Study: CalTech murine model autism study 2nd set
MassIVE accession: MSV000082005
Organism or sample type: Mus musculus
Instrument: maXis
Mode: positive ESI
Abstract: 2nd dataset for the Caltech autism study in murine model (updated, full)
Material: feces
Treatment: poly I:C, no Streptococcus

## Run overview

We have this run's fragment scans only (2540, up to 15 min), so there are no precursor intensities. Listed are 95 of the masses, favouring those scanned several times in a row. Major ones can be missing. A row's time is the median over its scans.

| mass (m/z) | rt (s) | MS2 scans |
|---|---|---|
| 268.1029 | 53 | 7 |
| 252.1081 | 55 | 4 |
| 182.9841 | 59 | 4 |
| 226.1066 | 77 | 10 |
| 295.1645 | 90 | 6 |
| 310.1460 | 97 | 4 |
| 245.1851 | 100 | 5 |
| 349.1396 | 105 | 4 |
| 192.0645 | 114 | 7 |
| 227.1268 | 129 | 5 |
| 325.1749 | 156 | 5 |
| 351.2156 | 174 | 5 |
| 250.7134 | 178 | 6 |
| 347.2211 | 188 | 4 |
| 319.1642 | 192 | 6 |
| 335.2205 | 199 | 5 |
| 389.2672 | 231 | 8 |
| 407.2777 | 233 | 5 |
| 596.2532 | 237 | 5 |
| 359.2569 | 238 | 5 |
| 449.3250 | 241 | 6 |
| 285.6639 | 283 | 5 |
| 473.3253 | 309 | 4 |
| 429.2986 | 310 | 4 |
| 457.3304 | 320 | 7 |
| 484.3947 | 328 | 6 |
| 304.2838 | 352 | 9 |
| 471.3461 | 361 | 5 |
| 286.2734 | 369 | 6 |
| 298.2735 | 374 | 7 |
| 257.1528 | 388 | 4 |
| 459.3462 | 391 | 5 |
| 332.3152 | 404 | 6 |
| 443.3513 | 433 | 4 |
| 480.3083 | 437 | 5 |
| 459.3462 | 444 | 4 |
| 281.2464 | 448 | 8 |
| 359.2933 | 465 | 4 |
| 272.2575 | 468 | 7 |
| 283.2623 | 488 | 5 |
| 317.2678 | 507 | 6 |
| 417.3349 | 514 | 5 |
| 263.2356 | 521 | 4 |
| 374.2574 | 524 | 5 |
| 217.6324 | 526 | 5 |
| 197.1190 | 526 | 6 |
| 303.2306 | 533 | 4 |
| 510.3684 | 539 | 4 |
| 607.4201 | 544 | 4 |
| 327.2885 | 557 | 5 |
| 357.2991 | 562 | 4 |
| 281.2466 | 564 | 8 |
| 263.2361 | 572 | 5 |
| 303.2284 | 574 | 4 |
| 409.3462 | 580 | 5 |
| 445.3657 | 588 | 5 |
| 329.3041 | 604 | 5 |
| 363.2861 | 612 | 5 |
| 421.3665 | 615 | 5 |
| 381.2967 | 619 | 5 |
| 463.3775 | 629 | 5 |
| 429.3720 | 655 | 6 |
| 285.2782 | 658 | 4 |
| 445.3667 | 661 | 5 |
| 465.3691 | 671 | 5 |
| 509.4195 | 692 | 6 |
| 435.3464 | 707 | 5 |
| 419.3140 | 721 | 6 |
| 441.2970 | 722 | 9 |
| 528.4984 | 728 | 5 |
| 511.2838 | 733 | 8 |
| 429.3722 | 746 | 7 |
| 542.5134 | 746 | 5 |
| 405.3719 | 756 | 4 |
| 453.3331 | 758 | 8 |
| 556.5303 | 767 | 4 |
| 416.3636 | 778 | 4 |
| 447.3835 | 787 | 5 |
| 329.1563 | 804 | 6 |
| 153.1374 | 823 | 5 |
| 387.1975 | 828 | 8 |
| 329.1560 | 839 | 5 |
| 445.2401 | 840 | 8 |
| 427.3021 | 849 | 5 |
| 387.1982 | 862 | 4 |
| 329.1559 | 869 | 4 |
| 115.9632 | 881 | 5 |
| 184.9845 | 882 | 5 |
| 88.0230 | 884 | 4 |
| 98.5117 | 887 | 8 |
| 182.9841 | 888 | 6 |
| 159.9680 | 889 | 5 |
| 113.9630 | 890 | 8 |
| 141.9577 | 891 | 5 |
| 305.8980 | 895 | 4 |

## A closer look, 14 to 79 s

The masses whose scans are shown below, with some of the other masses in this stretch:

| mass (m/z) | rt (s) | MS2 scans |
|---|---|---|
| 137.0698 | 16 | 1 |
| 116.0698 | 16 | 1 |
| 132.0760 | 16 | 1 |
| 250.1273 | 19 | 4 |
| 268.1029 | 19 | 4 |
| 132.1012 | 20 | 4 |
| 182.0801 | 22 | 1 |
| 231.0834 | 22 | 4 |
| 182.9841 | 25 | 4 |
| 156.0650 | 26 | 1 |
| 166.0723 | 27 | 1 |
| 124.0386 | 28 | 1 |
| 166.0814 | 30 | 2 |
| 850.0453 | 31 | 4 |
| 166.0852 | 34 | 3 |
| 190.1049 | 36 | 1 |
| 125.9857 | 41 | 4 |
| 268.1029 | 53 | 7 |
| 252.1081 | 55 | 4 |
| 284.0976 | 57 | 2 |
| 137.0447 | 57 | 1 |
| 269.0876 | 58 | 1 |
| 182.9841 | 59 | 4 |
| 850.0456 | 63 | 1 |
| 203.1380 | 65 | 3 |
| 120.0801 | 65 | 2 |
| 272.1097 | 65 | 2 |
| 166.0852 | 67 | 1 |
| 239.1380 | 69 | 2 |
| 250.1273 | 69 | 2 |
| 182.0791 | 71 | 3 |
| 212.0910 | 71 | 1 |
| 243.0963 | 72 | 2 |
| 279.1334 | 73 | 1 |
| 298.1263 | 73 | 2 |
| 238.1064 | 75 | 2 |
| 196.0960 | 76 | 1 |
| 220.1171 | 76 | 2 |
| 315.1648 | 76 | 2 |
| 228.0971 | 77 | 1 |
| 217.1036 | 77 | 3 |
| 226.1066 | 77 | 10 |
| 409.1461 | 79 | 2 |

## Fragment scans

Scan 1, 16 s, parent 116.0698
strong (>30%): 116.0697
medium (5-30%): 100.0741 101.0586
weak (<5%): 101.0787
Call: Best ion formula, uncertain: C5H10NO2+.

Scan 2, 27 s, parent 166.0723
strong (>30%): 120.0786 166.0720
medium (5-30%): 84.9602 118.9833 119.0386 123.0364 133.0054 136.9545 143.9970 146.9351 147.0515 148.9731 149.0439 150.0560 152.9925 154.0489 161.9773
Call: Fragments with one fitting formula: 149.0439 C5H9O5+. No confident formula. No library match.

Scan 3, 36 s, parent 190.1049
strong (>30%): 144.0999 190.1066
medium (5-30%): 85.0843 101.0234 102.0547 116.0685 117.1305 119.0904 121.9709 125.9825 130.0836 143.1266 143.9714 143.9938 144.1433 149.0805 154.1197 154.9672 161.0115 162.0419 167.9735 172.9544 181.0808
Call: Mass differences fit CH2O2 to 144.0999, C2H4O2 to 130.0836. No confident formula. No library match.

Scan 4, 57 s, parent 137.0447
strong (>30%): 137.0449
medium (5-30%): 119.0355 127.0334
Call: Best ion formula, uncertain: C4H9O5+. Possibly formed in the source.

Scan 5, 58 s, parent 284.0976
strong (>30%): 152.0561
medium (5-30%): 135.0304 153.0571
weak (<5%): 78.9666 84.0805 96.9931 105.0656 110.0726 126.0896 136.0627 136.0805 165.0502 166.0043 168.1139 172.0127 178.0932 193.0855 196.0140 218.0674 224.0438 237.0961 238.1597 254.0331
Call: [M+H]+ of C10H13N5O5; a weak lead is Guanosine, Nc1nc2c(ncn2C2OC(CO)C(O)C2O)c(=O)[nH]1 or something close to it. Class: Purine nucleosides.
Structure candidates for C10H13N5O5 [M+H]+, most likely first: Guanosine, Nc1nc2c(ncn2C2OC(CO)C(O)C2O)c(=O)[nH]1 0.12 | Crotonoside, Nc1nc(O)nc2c1ncn2C1OC(CO)C(O)C1O 0.05 | other 0.83
Peak assignments: 152.0561 C5H6N5O+ | 84.0805 C5H10N+

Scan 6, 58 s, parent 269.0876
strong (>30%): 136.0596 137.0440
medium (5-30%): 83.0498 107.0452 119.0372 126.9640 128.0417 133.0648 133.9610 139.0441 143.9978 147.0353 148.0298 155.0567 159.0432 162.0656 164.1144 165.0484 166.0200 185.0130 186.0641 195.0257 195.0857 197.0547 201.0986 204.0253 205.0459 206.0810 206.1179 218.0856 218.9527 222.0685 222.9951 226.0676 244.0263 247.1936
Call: [M+H]+ of C10H12N4O5; a weak lead is Allopurinol riboside, OCC1OC(n2ncc3c(O)ncnc32)C(O)C1O or something close to it.
Structure candidates for C10H12N4O5 [M+H]+, most likely first: Allopurinol riboside, OCC1OC(n2ncc3c(O)ncnc32)C(O)C1O 0.35 | Inosine, O=c1nc[nH]c2c1ncn2C1OC(CO)C(O)C1O 0.07 | other 0.58
Peak assignments: 197.0547 C8H9N2O4+ loss of C2H4N2O | 195.0857 C8H11N4O2+ loss of C2H2O3 | 162.0656 C8H8N3O+ | 137.0440 C4H9O5+ | 136.0596 C4H10NO4+ | 107.0452 C2H7N2O3+

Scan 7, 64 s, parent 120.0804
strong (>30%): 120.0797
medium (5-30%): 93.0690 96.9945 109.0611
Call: Best ion formula, uncertain: C8H10N+.

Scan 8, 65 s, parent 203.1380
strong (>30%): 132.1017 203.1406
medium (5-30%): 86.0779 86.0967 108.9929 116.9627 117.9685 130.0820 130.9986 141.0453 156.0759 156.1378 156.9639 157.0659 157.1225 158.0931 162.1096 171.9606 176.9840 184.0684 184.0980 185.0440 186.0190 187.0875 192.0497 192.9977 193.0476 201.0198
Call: Fragments with one fitting formula: 156.1378 C9H18NO+, 132.1017 C6H14NO2+. No confident formula. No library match.

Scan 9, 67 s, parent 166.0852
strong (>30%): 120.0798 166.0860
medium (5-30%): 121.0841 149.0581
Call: Likely Phenylalanine, NC(Cc1ccccc1)C(=O)O (C9H11NO2, [M+H]+). This scan alone may not settle the call.
Structure candidates for C9H11NO2 [M+H]+, most likely first: Phenylalanine, NC(Cc1ccccc1)C(=O)O 0.79 | other 0.21
Peak assignments: 166.0860 precursor | 149.0581 C9H9O2+ loss of NH3 | 120.0798 C8H10N+ phenylalanine immonium

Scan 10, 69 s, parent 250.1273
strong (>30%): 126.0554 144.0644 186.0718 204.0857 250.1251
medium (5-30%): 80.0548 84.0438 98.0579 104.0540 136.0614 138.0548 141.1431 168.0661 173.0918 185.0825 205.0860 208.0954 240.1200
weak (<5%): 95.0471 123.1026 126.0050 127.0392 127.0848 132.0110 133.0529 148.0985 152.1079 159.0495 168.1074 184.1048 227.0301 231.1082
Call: Mass differences fit C2H6O to 204.0857. Fragments with one fitting formula: 144.0644 C6H10NO3+, 84.0438 C4H6NO+. No confident formula. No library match.

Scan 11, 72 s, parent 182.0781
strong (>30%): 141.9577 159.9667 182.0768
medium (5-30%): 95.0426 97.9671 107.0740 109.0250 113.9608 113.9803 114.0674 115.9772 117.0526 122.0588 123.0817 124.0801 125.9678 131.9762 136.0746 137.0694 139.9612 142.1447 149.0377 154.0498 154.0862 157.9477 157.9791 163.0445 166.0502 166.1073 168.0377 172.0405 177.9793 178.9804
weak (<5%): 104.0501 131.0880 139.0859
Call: Reads as inorganic or metal-containing ion. This scan alone may not settle the call.

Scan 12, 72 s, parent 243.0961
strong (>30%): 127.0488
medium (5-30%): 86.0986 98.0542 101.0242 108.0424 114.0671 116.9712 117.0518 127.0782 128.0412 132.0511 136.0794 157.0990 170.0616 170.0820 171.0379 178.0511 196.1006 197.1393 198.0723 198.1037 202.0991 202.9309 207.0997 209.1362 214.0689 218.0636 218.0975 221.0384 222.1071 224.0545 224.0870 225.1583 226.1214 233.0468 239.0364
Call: Composition C10H15N2O5+; not identified further. This scan alone may not settle the call.

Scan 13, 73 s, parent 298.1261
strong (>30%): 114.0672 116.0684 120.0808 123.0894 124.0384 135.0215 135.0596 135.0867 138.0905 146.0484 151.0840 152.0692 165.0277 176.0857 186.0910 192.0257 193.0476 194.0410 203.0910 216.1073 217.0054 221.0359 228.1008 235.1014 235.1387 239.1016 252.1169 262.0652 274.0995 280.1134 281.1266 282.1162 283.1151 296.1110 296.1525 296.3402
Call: Best ion formula, uncertain: C12H21NNaO6+. This ion alone may not settle the call.

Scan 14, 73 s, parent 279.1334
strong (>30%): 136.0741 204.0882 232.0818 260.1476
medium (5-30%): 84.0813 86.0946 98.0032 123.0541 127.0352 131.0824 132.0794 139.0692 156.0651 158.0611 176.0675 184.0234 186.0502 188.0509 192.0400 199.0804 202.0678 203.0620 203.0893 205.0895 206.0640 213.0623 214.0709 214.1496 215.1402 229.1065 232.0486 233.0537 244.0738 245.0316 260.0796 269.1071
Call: Composition C14H19N2O4+; not identified further. This ion alone may not settle the call.

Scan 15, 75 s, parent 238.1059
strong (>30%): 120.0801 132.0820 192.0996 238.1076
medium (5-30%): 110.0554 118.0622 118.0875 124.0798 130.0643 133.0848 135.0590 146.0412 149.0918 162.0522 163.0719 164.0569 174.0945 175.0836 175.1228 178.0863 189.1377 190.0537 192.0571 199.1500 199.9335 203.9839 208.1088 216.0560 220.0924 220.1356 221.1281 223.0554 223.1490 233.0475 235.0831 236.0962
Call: Composition C12H16NO4+; not identified further. This scan alone may not settle the call.

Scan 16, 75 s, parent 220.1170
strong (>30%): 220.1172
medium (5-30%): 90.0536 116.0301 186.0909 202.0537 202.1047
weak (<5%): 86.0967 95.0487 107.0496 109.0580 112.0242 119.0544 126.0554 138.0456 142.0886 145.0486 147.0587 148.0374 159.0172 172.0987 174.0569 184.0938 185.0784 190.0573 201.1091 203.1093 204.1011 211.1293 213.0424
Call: Best ion formula, uncertain: C9H18NO5+.

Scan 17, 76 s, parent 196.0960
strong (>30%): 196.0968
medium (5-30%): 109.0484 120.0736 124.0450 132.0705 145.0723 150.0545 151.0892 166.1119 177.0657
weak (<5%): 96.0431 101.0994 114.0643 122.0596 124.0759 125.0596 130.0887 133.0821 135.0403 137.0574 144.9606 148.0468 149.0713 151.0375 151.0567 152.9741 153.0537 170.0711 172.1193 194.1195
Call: Best ion formula, uncertain: C10H14NO3+.

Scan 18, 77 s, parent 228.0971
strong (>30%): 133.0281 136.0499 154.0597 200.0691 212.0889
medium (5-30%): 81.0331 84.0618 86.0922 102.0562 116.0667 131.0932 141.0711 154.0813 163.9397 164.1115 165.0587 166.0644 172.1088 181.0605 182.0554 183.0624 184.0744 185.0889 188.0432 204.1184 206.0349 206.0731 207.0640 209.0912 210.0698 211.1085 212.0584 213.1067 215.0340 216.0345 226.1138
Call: Mass differences fit C2H6O to 182.0554. Fragments with one fitting formula: 154.0597 C6H8N3O2+, 81.0331 C5H5O+. No confident formula. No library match.

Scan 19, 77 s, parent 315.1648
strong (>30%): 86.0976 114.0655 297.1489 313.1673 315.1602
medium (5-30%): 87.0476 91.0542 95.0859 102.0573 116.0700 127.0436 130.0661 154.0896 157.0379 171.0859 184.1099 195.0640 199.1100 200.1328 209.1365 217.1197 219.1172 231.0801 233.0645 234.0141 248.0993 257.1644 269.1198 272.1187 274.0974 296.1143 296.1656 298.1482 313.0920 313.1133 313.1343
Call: Fragments with one fitting formula: 116.0700 C5H10NO2+, 114.0655 C4H8N3O+, 91.0542 C7H7+. No confident formula. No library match.

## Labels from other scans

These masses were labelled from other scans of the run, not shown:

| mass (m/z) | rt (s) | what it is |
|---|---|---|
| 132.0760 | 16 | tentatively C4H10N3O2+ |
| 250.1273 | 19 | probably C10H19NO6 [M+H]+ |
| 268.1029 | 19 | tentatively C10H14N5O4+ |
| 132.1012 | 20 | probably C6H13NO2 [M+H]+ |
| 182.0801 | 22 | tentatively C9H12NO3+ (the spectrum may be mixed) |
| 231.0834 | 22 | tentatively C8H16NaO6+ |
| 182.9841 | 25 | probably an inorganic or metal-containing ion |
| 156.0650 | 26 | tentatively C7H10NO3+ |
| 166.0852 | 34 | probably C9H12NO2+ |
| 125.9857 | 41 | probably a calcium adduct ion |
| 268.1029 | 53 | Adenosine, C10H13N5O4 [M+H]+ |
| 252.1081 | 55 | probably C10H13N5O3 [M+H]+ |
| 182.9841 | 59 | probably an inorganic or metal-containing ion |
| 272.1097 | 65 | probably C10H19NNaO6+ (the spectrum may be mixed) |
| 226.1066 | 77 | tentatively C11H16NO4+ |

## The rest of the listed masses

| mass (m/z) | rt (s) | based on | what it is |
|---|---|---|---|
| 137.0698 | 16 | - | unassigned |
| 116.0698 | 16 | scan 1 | tentatively C5H10NO2+ |
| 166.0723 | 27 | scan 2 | unassigned |
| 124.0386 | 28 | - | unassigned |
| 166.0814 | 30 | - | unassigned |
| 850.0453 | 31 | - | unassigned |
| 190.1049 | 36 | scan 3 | unassigned |
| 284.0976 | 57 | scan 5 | tentatively Guanosine or an isomer, C10H13N5O5 [M+H]+ |
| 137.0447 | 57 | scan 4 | tentatively C4H9O5+ |
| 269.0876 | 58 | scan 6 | tentatively Allopurinol riboside or an isomer, C10H12N4O5 [M+H]+ |
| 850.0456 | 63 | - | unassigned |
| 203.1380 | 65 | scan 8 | unassigned |
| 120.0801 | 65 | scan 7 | tentatively C8H10N+ |
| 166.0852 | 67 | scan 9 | likely Phenylalanine, C9H11NO2 [M+H]+ |
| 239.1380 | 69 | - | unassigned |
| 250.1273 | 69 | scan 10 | unassigned |
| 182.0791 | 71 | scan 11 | probably an inorganic or metal-containing ion |
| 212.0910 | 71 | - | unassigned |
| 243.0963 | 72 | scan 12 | probably C10H15N2O5+ |
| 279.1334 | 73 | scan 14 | probably C14H19N2O4+ |
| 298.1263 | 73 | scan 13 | tentatively C12H21NNaO6+ |
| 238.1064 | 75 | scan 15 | probably C12H16NO4+ |
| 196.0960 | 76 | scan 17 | tentatively C10H14NO3+ |
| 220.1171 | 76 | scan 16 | tentatively C9H18NO5+ |
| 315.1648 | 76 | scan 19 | unassigned |
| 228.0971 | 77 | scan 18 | unassigned |
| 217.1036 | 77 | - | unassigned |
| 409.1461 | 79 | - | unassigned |